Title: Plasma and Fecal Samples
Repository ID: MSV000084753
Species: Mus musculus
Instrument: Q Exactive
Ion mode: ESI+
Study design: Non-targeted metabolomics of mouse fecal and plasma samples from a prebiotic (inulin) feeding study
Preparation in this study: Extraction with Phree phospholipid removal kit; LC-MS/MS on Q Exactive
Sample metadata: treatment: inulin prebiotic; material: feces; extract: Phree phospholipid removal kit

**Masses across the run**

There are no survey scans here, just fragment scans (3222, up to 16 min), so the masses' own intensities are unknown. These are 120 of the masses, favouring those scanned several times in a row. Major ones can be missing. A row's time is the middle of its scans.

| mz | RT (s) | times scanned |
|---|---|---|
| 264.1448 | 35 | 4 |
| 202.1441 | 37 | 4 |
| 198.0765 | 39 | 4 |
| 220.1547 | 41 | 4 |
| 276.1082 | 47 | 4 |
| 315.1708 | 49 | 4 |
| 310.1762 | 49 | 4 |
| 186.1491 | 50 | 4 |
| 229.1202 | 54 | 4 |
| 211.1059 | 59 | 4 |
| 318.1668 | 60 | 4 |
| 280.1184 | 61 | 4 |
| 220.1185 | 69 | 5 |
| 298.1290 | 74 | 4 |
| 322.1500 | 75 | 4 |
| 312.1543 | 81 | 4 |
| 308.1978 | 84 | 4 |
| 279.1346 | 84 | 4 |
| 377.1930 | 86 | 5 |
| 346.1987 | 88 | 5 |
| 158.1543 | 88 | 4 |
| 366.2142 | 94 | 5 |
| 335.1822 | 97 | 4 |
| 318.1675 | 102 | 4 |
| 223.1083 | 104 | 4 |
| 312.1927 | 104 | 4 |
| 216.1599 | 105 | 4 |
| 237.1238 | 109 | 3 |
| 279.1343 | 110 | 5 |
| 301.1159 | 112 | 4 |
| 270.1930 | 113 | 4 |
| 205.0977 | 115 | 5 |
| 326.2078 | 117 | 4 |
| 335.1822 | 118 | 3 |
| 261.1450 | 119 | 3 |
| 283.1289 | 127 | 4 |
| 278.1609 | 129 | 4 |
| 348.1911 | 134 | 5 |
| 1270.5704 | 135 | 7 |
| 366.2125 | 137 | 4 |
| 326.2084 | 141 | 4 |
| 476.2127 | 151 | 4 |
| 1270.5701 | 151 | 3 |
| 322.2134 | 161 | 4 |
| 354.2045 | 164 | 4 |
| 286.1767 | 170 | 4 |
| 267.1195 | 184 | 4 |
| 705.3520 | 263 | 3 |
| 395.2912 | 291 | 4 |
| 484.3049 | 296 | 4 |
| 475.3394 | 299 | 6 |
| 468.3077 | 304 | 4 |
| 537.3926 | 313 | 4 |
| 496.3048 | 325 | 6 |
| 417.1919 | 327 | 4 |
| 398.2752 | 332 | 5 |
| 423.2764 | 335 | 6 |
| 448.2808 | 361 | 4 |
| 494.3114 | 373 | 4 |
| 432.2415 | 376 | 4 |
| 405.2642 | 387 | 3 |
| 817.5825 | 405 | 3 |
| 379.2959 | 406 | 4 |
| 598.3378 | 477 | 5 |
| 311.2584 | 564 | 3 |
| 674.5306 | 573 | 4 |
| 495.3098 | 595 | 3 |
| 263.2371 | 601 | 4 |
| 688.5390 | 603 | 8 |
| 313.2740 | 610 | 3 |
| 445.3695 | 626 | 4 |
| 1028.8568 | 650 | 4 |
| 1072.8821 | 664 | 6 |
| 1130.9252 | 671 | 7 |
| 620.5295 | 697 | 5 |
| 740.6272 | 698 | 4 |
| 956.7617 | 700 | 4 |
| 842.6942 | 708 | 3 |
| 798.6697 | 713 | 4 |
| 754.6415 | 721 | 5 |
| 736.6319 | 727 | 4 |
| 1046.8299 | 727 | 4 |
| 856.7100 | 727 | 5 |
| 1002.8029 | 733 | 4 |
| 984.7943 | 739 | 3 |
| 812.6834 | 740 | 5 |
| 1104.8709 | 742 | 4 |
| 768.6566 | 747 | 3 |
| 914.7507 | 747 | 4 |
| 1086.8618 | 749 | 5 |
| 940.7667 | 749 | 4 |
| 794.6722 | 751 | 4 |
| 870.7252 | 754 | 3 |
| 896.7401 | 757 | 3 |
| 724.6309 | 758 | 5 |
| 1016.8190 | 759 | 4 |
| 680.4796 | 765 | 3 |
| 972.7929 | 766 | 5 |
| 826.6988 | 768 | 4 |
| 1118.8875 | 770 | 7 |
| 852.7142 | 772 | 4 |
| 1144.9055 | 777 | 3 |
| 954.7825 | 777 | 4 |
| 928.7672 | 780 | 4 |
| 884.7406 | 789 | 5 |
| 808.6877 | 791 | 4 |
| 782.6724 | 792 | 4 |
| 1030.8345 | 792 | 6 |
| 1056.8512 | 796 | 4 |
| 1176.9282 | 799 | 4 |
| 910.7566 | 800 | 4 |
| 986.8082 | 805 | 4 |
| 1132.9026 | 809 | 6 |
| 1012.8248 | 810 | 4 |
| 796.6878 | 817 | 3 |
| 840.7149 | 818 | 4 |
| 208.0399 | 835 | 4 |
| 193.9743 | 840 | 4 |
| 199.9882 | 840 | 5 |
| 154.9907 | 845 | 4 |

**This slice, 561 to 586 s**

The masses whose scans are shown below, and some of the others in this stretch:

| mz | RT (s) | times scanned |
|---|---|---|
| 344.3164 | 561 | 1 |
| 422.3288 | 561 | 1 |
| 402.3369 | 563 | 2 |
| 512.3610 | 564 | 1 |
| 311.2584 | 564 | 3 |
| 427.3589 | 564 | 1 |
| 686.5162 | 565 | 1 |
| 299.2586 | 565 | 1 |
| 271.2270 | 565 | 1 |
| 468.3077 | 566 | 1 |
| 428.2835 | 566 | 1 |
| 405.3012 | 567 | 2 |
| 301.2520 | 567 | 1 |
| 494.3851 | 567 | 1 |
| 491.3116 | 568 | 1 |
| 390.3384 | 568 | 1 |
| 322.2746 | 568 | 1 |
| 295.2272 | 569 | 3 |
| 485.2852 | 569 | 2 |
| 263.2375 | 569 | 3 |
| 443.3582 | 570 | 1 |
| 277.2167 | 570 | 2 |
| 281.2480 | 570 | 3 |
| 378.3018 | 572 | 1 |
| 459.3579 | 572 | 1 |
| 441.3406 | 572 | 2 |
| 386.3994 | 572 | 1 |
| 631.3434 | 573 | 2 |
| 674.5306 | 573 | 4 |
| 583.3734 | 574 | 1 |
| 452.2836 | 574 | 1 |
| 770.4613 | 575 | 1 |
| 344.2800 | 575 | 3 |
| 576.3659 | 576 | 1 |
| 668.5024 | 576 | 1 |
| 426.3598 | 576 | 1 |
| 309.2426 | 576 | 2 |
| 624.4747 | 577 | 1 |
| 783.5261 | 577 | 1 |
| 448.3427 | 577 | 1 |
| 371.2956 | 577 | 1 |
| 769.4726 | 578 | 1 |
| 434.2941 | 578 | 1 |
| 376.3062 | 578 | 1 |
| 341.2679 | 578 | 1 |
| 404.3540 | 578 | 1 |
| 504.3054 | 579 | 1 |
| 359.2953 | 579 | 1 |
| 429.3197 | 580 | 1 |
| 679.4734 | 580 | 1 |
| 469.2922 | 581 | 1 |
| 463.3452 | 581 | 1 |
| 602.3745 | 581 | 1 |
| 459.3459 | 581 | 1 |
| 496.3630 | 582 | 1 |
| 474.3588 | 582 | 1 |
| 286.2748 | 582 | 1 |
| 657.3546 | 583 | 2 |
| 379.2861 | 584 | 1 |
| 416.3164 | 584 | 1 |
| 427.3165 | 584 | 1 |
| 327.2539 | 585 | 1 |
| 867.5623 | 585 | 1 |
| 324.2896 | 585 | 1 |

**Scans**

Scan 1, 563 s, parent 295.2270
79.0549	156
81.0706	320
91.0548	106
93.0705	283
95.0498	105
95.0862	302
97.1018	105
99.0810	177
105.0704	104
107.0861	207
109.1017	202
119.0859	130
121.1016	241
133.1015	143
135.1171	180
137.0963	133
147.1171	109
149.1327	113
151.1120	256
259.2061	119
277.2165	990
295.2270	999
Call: Composition C18H31O3+; not identified further. Confidence 1.00.
Assigned peaks:
  79.0549: C6H7+
  81.0706: C6H9+
  91.0548: C7H7+
  93.0705: C7H9+
  95.0498: C6H7O+
  95.0862: C7H11+
  97.1018: C7H13+
  99.0810: C6H11O+
  105.0704: C8H9+
  107.0861: C8H11+
  109.1017: C8H13+
  119.0859: C9H11+
  121.1016: C9H13+
  133.1015: C10H13+
  135.1171: C10H15+
  137.0963: C9H13O+
  147.1171: C11H15+
  149.1327: C11H17+
  151.1120: C10H15O+
  259.2061: C18H27O+
  277.2165: C18H29O2+
  295.2270: precursor

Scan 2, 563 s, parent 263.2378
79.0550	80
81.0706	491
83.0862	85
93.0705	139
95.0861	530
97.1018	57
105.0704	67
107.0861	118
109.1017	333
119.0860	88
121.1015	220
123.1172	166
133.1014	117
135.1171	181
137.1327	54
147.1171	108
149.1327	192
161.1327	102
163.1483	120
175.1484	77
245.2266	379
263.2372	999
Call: Composition C18H31O+; not identified further. Confidence 1.00. Class: Fatty Acyls.
Assigned peaks:
  79.0550: C6H7+
  81.0706: C6H9+
  83.0862: C6H11+
  93.0705: C7H9+
  95.0861: C7H11+
  97.1018: C7H13+
  105.0704: C8H9+
  107.0861: C8H11+
  109.1017: C8H13+
  119.0860: C9H11+
  121.1015: C9H13+
  123.1172: C9H15+
  133.1014: C10H13+
  135.1171: C10H15+
  137.1327: C10H17+
  147.1171: C11H15+
  149.1327: C11H17+
  161.1327: C12H17+
  163.1483: C12H19+
  175.1484: C13H19+
  245.2266: C18H29+
  263.2372: precursor

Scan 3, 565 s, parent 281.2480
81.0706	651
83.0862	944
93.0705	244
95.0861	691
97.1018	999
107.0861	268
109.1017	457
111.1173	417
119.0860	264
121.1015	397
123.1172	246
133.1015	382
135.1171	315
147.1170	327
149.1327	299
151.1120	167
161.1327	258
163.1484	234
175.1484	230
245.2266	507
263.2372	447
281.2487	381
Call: Composition C18H33O2+; not identified further. Confidence 1.00. Class: Fatty Acyls.
Assigned peaks:
  81.0706: C6H9+
  83.0862: C6H11+
  93.0705: C7H9+
  95.0861: C7H11+
  97.1018: C7H13+
  107.0861: C8H11+
  109.1017: C8H13+
  111.1173: C8H15+
  119.0860: C9H11+
  121.1015: C9H13+
  123.1172: C9H15+
  133.1015: C10H13+
  135.1171: C10H15+
  147.1170: C11H15+
  149.1327: C11H17+
  151.1120: C10H15O+
  163.1484: C12H19+
  245.2266: C18H29+
  263.2372: C18H31O+
  281.2487: precursor

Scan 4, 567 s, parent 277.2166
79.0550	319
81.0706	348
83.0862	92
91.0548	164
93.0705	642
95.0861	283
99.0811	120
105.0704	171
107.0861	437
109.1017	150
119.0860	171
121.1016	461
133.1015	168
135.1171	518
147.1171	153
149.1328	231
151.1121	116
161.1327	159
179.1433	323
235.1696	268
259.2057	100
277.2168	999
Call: Composition C18H29O2+; not identified further. Confidence 1.00.
Assigned peaks:
  79.0550: C6H7+
  81.0706: C6H9+
  83.0862: C6H11+
  91.0548: C7H7+
  93.0705: C7H9+
  95.0861: C7H11+
  99.0811: C6H11O+
  105.0704: C8H9+
  107.0861: C8H11+
  109.1017: C8H13+
  119.0860: C9H11+
  121.1016: C9H13+
  133.1015: C10H13+
  135.1171: C10H15+
  147.1171: C11H15+
  149.1328: C11H17+
  151.1121: C10H15O+
  161.1327: C12H17+
  179.1433: C12H19O+
  235.1696: C15H23O2+
  259.2057: C18H27O+
  277.2168: precursor

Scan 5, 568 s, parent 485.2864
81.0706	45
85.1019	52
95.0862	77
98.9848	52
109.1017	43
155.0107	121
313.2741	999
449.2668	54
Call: Level 3: C22H45O9P | [M+H]+ | LPG 16:0 or isomer. Belongs to lysophosphatidylglycerol.
Assigned peaks:
  109.1017: C8H13+
  155.0107: C3H8O5P+
  313.2741: C19H37O3+
  449.2668: C22H42O7P+

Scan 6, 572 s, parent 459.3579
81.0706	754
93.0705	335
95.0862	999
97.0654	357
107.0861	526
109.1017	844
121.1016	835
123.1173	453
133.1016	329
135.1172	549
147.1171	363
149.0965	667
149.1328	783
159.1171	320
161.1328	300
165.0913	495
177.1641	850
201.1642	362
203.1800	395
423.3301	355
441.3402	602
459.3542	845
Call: Fragments with one fitting formula: 161.1328 C12H17+, 159.1171 C12H15+, 149.1328 C11H17+, 149.0965 C10H13O+, 147.1171 C11H15+, 135.1172 C10H15+, 133.1016 C10H13+, 123.1173 C9H15+, 121.1016 C9H13+, 109.1017 C8H13+, 107.0861 C8H11+, 97.0654 C6H9O+, 95.0862 C7H11+, 93.0705 C7H9+, 81.0706 C6H9+. No formula scored well. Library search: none. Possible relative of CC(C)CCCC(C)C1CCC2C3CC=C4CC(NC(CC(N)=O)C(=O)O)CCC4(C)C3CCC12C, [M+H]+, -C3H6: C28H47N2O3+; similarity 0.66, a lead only.

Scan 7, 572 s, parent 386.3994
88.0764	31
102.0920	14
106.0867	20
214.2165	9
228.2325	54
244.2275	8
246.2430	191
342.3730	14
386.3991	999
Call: Likely didecyl-bis(2-hydroxyethyl)azanium, CCCCCCCCCC[N+](CCO)(CCO)CCCCCCCCCC or a close isomer (C24H52NO2, [M]+). Confidence 0.72. Class: Organonitrogen compounds.
Assigned peaks:
  88.0764: C4H10NO+
  102.0920: C5H12NO+
  106.0867: C4H12NO2+
  214.2165: C13H28NO+
  228.2325: C14H30NO+
  244.2275: C14H30NO2+
  246.2430: C14H32NO2+
  342.3730: C22H48NO+
  386.3991: precursor

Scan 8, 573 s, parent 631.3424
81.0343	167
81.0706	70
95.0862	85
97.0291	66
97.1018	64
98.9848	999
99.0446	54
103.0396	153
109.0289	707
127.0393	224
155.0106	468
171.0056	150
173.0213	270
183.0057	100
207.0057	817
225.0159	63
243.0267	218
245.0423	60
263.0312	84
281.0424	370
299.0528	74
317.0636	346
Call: Fragments with one fitting formula: 127.0393 C6H7O3+, 109.0289 C6H5O2+, 103.0396 C4H7O3+, 99.0446 C5H7O2+, 97.1018 C7H13+, 97.0291 C5H5O2+, 95.0862 C7H11+, 81.0706 C6H9+, 81.0343 C5H5O+. No formula scored well. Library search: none.

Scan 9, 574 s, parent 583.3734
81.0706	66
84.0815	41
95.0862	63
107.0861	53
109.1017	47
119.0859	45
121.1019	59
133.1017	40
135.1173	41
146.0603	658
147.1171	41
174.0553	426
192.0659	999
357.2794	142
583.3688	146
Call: Likely formula C34H47NO6 ([M+NH4]+, ion C34H51N2O6+). Confidence 0.79.
Candidates for C34H47NO6 [M+NH4]+, with the chance of each:
  CC(CCC(=O)O)C1CCC2C3C(O)CC4CC(OC(=O)CC5C(=O)Nc6ccccc65)CCC4(C)C3CCC12C (in silico) (0.13)
  CC(CCC(=O)O)C1CCC2C3CC(O)C4CC(OC(=O)CC5C(=O)Nc6ccccc65)CCC4(C)C3CCC12C (in silico) (0.07)
  something else (0.80)
Assigned peaks:
  81.0706: C6H9+
  84.0815: C5H10N+
  95.0862: C7H11+
  107.0861: C8H11+
  109.1017: C8H13+
  119.0859: C9H11+
  121.1019: C9H13+
  133.1017: C10H13+
  135.1173: C10H15+
  146.0603: C9H8NO+
  147.1171: C11H15+
  174.0553: C10H8NO2+
  192.0659: C10H10NO3+
  357.2794: C24H37O2+
  583.3688: precursor

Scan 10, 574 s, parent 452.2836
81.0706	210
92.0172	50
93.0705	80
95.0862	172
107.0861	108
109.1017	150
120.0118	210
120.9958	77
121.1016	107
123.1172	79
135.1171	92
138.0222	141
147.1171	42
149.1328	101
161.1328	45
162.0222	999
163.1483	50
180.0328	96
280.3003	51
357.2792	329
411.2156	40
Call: Likely formula C25H41NO4S ([M+H]+, ion C25H42NO4S+). Confidence 0.70.
Candidates for C25H41NO4S [M+H]+, with the chance of each:
  CC(=O)NC(CS(=O)CC=C(C)CCC=C(C)CCC=C(C)CCC=C(C)C)C(=O)O (0.52)
  something else (0.48)
Assigned peaks:
  81.0706: C6H9+
  92.0172: C2H6NOS+
  93.0705: C7H9+
  95.0862: C7H11+
  107.0861: C8H11+
  109.1017: C8H13+
  120.0118: C3H6NO2S+
  120.9958: C3H5O3S+
  121.1016: C9H13+
  123.1172: C9H15+
  135.1171: C10H15+
  138.0222: C3H8NO3S+
  147.1171: C11H15+
  149.1328: C11H17+
  161.1328: C12H17+
  162.0222: C5H8NO3S+
  163.1483: C12H19+
  180.0328: C5H10NO4S+
  280.3003: C19H38N+
  357.2792: C24H37O2+

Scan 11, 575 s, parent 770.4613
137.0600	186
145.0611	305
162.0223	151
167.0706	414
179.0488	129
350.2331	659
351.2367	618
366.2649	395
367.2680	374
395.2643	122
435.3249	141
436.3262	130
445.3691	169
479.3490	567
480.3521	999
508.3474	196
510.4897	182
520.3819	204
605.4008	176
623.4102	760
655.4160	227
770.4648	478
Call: Fragments with one fitting formula: 145.0611 C5H9N2O3+. No formula scored well. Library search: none.

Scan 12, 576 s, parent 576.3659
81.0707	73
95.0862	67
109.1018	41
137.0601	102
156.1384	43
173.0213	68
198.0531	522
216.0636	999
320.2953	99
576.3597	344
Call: Fragments with one fitting formula: 95.0862 C7H11+, 81.0707 C6H9+. Candidate ion formulas, none certain: C29H55NO8P+, score 0.26. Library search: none.

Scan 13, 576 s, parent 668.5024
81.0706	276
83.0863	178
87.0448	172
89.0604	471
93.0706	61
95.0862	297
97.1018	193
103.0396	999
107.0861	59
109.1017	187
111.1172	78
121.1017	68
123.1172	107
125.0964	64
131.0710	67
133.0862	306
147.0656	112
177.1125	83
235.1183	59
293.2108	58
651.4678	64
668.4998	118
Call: Fragments with one fitting formula: 133.0862 C6H13O3+, 131.0710 C6H11O3+, 125.0964 C8H13O+, 123.1172 C9H15+, 121.1017 C9H13+, 111.1172 C8H15+, 109.1017 C8H13+, 107.0861 C8H11+, 103.0396 C4H7O3+, 97.1018 C7H13+, 95.0862 C7H11+, 93.0706 C7H9+, 89.0604 C4H9O2+, 87.0448 C4H7O2+, 83.0863 C6H11+, 81.0706 C6H9+. No formula scored well. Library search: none.

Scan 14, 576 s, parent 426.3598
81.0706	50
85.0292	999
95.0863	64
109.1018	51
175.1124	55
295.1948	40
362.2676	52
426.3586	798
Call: Level 3: CAR 18:1 | C25H47NO4 | [M+H]+.
Assigned peaks:
  81.0706: C6H9+
  85.0292: C4H5O2+
  95.0863: C7H11+
  109.1018: C8H13+
  175.1124: C12H15O+
  426.3586: precursor

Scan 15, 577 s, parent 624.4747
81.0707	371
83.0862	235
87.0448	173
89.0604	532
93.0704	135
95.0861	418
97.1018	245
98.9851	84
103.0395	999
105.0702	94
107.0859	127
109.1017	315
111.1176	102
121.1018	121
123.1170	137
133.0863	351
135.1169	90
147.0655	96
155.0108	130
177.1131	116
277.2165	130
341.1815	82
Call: Fragments with one fitting formula: 135.1169 C10H15+, 133.0863 C6H13O3+, 123.1170 C9H15+, 121.1018 C9H13+, 111.1176 C8H15+, 109.1017 C8H13+, 107.0859 C8H11+, 105.0702 C8H9+, 103.0395 C4H7O3+, 97.1018 C7H13+, 95.0861 C7H11+, 93.0704 C7H9+, 89.0604 C4H9O2+, 87.0448 C4H7O2+, 83.0862 C6H11+, 81.0707 C6H9+. No formula scored well. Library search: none.

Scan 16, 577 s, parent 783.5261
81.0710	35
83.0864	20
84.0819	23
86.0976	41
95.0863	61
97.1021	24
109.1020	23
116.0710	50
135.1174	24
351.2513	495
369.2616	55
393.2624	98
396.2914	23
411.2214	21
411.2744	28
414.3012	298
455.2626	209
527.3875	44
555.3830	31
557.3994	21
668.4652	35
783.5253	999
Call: Fragments with one fitting formula: 116.0710 C5H10NO2+, 95.0863 C7H11+. No formula scored well. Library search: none.

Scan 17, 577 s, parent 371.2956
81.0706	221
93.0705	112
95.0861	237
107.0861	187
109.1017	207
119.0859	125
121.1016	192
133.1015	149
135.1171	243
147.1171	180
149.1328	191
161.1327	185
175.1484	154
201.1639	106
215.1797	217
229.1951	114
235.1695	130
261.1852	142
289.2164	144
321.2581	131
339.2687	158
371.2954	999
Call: Likely Methyl Deoxycholate, COC(=O)CCC(C)C1CCC2C3CCC4CC(O)CCC4(C)C3CC(O)C12C or a close isomer (C25H42O4, [M+H-2H2O]+). Confidence 0.84. Class: Steroids and steroid derivatives.
Candidates, with the chance of each:
  Methyl Deoxycholate, COC(=O)CCC(C)C1CCC2C3CCC4CC(O)CCC4(C)C3CC(O)C12C as [M+H-2H2O]+ (0.36)
  COC(=O)CCC(C)C1CCC2C3C(O)CC4CC(O)CCC4(C)C3CCC12C as [M+H-2H2O]+ (0.06)
  COC(=O)CCC(C)C1CCC2C3CCC4C=CCCC4(C)C3CC(O)C12C as [M+H-H2O]+ (0.05)
  COC(=O)CCC(C)C1CCC2C3CCC4CC(O)CCC4(C)C3C(O)CC12C as [M+H-2H2O]+ (0.05)
  CC(CCC(=O)O)C1(C)CCC2C3C(O)CC4CC(O)CCC4(C)C3CCC21C as [M+H-2H2O]+ (0.03)
  something else (0.45)
Assigned peaks:
  81.0706: C6H9+
  93.0705: C7H9+
  95.0861: C7H11+
  107.0861: C8H11+
  109.1017: C8H13+
  119.0859: C9H11+
  121.1016: C9H13+
  133.1015: C10H13+
  135.1171: C10H15+
  147.1171: C11H15+
  149.1328: C11H17+
  161.1327: C12H17+
  175.1484: C13H19+
  201.1639: C15H21+
  215.1797: C16H23+
  229.1951: C17H25+
  235.1695: C15H23O2+
  261.1852: C17H25O2+
  289.2164: C19H29O2+
  321.2581: C24H33+
  339.2687: C24H35O+
  371.2954: precursor

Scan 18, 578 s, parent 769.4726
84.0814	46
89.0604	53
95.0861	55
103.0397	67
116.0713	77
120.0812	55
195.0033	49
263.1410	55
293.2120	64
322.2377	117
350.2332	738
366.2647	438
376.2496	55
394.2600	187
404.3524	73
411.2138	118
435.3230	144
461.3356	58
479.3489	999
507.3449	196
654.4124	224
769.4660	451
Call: Fragments with one fitting formula: 120.0812 C8H10N+, 116.0713 C5H10NO2+, 103.0397 C4H7O3+, 95.0861 C7H11+, 89.0604 C4H9O2+. No formula scored well. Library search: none.

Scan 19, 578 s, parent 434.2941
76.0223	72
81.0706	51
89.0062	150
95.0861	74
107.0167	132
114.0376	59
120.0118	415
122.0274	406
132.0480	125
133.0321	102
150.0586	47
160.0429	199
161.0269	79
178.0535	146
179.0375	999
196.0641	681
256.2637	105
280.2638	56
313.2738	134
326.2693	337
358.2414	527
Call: [M+H]+ of C22H43NO5S; a weak lead is CCCCCCCCCCCCCCCC(=O)NC(CSCC(O)CO)C(=O)O or something close to it. Confidence 0.51. Class: Carboxylic acids and derivatives.
Assigned peaks:
  76.0223: C2H6NS+
  81.0706: C6H9+
  89.0062: C3H5OS+
  95.0861: C7H11+
  107.0167: C3H7O2S+
  114.0376: C5H8NS+
  120.0118: C3H6NO2S+
  122.0274: C3H8NO2S+
  132.0480: C5H10NOS+
  133.0321: C5H9O2S+
  150.0586: C5H12NO2S+
  160.0429: C6H10NO2S+
  161.0269: C6H9O3S+
  178.0535: C6H12NO3S+
  179.0375: C6H11O4S+
  196.0641: C6H14NO4S+
  256.2637: C16H34NO+
  280.2638: C18H34NO+
  313.2738: C19H37O3+
  326.2693: C19H36NO3+
  358.2414: C19H36NO3S+

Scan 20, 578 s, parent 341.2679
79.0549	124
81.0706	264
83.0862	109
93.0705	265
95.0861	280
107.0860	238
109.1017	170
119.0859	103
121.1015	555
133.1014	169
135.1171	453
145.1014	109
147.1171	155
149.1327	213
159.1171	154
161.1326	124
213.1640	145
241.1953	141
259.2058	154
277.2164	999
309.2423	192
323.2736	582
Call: Likely formula C20H36O4 ([M+H]+, ion C20H37O4+). Confidence 0.83.
Candidates for C20H36O4 [M+H]+, with the chance of each:
  dimethyl (E)-octadec-9-enedioate, COC(=O)CCCCCCCC=CCCCCCCCC(=O)OC (0.34)
  something else (0.66)
Assigned peaks:
  79.0549: C6H7+
  81.0706: C6H9+
  83.0862: C6H11+
  93.0705: C7H9+
  95.0861: C7H11+
  107.0860: C8H11+
  109.1017: C8H13+
  119.0859: C9H11+
  121.1015: C9H13+
  133.1014: C10H13+
  135.1171: C10H15+
  145.1014: C11H13+
  147.1171: C11H15+
  149.1327: C11H17+
  159.1171: C12H15+
  161.1326: C12H17+
  241.1953: C18H25+
  259.2058: C18H27O+
  277.2164: C18H29O2+
  309.2423: C19H33O3+

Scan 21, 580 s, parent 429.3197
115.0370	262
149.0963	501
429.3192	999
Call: Likely formula C22H46O6 ([M+Na]+, ion C22H46NaO6+). Confidence 0.74.
Assigned peaks:
  115.0370: C3H8NaO3+
  149.0963: C10H13O+
  429.3192: precursor

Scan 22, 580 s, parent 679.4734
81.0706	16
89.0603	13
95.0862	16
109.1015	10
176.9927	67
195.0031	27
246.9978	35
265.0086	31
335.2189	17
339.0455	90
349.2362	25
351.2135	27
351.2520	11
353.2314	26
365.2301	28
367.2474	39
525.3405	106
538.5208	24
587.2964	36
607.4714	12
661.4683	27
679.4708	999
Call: Fragments with one fitting formula: 109.1015 C8H13+, 95.0862 C7H11+, 89.0603 C4H9O2+, 81.0706 C6H9+. No formula scored well. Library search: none.

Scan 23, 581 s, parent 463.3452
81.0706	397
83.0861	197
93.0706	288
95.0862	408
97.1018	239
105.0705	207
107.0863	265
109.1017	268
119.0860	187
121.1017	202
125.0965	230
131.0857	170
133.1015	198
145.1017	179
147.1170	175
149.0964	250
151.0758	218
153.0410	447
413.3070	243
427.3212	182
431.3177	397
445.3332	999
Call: Fragments with one fitting formula: 149.0964 C10H13O+, 147.1170 C11H15+, 145.1017 C11H13+, 133.1015 C10H13+, 131.0857 C10H11+, 125.0965 C8H13O+, 121.1017 C9H13+, 119.0860 C9H11+, 109.1017 C8H13+, 107.0863 C8H11+, 105.0705 C8H9+, 97.1018 C7H13+, 95.0862 C7H11+, 93.0706 C7H9+, 83.0861 C6H11+, 81.0706 C6H9+. No formula scored well. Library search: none.

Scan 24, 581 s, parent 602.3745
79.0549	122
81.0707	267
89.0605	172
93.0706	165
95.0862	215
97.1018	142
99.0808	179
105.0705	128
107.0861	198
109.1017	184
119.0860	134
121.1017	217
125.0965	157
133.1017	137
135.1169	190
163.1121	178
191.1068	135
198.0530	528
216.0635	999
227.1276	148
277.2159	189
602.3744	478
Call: Best ion formula, uncertain: C27H56NO13+. This spectrum alone may not be enough to confirm it. Confidence 0.53.
Candidates for C27H52O13 [M+NH4]+, with the chance of each:
  C#CCOCCOCCOCCOCCOCCOCCOCCOCCOCCOCCOCCOCCO (0.08)
  CC(=O)CCCCC(=O)OCCOCCOCCOCCOCCOCCOCCOCCOCCOCCO (in silico) (0.06)
  CC(C)=CC(=O)OCCOCCOCCOCCOCCOCCOCCOCCOCCOCCOCCO (0.03)
  something else (0.83)
Assigned peaks:
  79.0549: C6H7+
  81.0707: C6H9+
  89.0605: C4H9O2+
  93.0706: C7H9+
  95.0862: C7H11+
  97.1018: C7H13+
  99.0808: C6H11O+
  105.0705: C8H9+
  107.0861: C8H11+
  109.1017: C8H13+
  119.0860: C9H11+
  121.1017: C9H13+
  125.0965: C8H13O+
  133.1017: C10H13+
  135.1169: C10H15+
  163.1121: C11H15O+
  191.1068: C12H15O2+
  198.0530: C9H10O5+•
  216.0635: C9H12O6+•
  227.1276: C12H19O4+
  277.2159: C18H29O2+
  602.3744: precursor

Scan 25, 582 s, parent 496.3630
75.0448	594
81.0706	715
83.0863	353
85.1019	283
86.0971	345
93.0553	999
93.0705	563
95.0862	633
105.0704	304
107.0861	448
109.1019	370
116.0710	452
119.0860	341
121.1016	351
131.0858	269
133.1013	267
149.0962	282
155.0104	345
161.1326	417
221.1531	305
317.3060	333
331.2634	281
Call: Best ion formula, uncertain: C28H50NO6+. This ion alone may not settle the call. Confidence 0.53.
Assigned peaks:
  75.0448: C3H7O2+
  81.0706: C6H9+
  83.0863: C6H11+
  85.1019: C6H13+
  86.0971: C5H12N+
  93.0553: C3H9O3+
  93.0705: C7H9+
  95.0862: C7H11+
  105.0704: C8H9+
  107.0861: C8H11+
  109.1019: C8H13+
  116.0710: C5H10NO2+
  119.0860: C9H11+
  121.1016: C9H13+
  131.0858: C10H11+
  133.1013: C10H13+
  149.0962: C10H13O+
  161.1326: C12H17+
  221.1531: C14H21O2+
  317.3060: C19H41O3+
  331.2634: C22H35O2+

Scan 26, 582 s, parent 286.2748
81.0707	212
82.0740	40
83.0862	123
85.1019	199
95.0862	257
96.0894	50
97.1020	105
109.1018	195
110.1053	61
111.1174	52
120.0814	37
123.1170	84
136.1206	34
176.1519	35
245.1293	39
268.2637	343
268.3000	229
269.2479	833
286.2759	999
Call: Likely Pentadecanoyl Ethanolamide, CCCCCCCCCCCCCCC(=O)NCCO or a close isomer (C17H35NO2, [M+H]+). Confidence 0.78.
Candidates for C17H35NO2 [M+H]+, with the chance of each:
  Pentadecanoyl Ethanolamide, CCCCCCCCCCCCCCC(=O)NCCO (0.10)
  something else (0.90)
Assigned peaks:
  81.0707: C6H9+
  83.0862: C6H11+
  85.1019: C6H13+
  95.0862: C7H11+
  97.1020: C7H13+
  109.1018: C8H13+
  111.1174: C8H15+
  123.1170: C9H15+
  268.2637: C17H34NO+
  269.2479: C17H33O2+
  286.2759: precursor

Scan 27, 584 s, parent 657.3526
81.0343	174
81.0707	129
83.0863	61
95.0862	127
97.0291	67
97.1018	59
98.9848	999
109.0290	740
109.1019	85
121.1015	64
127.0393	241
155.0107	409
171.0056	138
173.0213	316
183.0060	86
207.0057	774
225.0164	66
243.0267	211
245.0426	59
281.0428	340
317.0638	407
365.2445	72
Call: Fragments with one fitting formula: 127.0393 C6H7O3+, 121.1015 C9H13+, 109.1019 C8H13+, 109.0290 C6H5O2+, 97.1018 C7H13+, 97.0291 C5H5O2+, 95.0862 C7H11+, 83.0863 C6H11+, 81.0707 C6H9+, 81.0343 C5H5O+. Candidate ion formulas, none certain: C32H54N2O10P+, score 0.15. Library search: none.

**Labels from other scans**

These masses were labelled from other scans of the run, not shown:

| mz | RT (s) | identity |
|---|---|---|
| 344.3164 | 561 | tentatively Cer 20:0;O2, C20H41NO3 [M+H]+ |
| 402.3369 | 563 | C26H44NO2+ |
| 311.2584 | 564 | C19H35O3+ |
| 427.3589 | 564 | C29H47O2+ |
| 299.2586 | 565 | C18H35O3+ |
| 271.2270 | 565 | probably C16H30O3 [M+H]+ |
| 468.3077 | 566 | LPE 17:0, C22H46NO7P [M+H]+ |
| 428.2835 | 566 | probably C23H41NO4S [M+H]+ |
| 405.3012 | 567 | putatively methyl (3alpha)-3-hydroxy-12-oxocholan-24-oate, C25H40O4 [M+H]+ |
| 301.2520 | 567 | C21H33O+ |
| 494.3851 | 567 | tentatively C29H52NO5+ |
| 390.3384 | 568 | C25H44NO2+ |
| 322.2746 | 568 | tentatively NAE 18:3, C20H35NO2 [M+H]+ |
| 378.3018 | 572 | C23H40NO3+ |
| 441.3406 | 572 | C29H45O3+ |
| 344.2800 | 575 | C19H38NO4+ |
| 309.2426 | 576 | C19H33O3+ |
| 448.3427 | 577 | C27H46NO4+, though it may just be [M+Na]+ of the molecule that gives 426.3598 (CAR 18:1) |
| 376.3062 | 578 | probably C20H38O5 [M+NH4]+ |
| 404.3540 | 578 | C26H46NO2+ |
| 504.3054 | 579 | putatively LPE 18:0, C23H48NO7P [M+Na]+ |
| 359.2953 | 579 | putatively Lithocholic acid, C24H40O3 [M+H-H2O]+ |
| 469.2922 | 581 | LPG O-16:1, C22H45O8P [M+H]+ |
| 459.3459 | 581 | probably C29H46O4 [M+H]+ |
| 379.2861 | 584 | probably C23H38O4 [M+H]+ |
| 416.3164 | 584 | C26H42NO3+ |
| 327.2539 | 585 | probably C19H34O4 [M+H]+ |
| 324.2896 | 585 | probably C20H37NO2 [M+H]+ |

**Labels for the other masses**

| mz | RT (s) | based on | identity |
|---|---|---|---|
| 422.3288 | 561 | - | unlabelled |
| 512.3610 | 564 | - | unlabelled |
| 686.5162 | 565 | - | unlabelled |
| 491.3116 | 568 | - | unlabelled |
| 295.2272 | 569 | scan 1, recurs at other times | C18H31O3+ (perhaps background, or a peak's tail) |
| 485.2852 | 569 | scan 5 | tentatively LPG 16:0 or an isomer, C22H45O9P [M+H]+ |
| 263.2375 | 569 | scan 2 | C18H31O+ |
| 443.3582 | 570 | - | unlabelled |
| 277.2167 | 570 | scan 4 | C18H29O2+ |
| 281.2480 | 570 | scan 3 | C18H33O2+ |
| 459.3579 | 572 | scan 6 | unlabelled |
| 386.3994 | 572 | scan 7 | likely didecyl-bis(2-hydroxyethyl)azanium or an isomer, C24H52NO2 [M]+, usually a lab contaminant |
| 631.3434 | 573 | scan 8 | unlabelled |
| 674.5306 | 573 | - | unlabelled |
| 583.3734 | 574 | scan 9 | probably C34H47NO6 [M+NH4]+ |
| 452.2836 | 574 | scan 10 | probably C25H41NO4S [M+H]+ |
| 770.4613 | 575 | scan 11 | unlabelled |
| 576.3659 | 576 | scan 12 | unlabelled |
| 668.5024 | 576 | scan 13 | unlabelled |
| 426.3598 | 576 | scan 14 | CAR 18:1, C25H47NO4 [M+H]+ |
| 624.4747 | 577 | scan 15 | unlabelled |
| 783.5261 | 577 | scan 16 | unlabelled |
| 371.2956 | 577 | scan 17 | likely Methyl Deoxycholate or an isomer, C25H42O4 [M+H-2H2O]+ |
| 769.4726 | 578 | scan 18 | unlabelled |
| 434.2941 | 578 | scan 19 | tentatively CCCCCCCCCCCCCCCC(=O)NC(CSCC(O)CO)C(=O)O or an isomer, C22H43NO5S [M+H]+ |
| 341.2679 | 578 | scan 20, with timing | probably [M+H-H2O]+ of the molecule that gives 376.3062 (C20H38O5) |
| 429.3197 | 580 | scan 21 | probably C22H46O6 [M+Na]+ |
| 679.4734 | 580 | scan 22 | unlabelled |
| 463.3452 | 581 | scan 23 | unlabelled |
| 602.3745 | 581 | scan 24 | tentatively C27H56NO13+ |
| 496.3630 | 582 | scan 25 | tentatively C28H50NO6+ |
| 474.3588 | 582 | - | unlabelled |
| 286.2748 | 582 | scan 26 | likely Pentadecanoyl Ethanolamide or an isomer, C17H35NO2 [M+H]+ |
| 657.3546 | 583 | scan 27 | unlabelled |
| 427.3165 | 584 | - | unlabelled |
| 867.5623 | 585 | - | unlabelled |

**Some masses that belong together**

- At 578 s, 2 masses probably come from one molecule, C20H38O5: 376.3062 [M+NH4]+ and 341.2679 [M+H-H2O]+.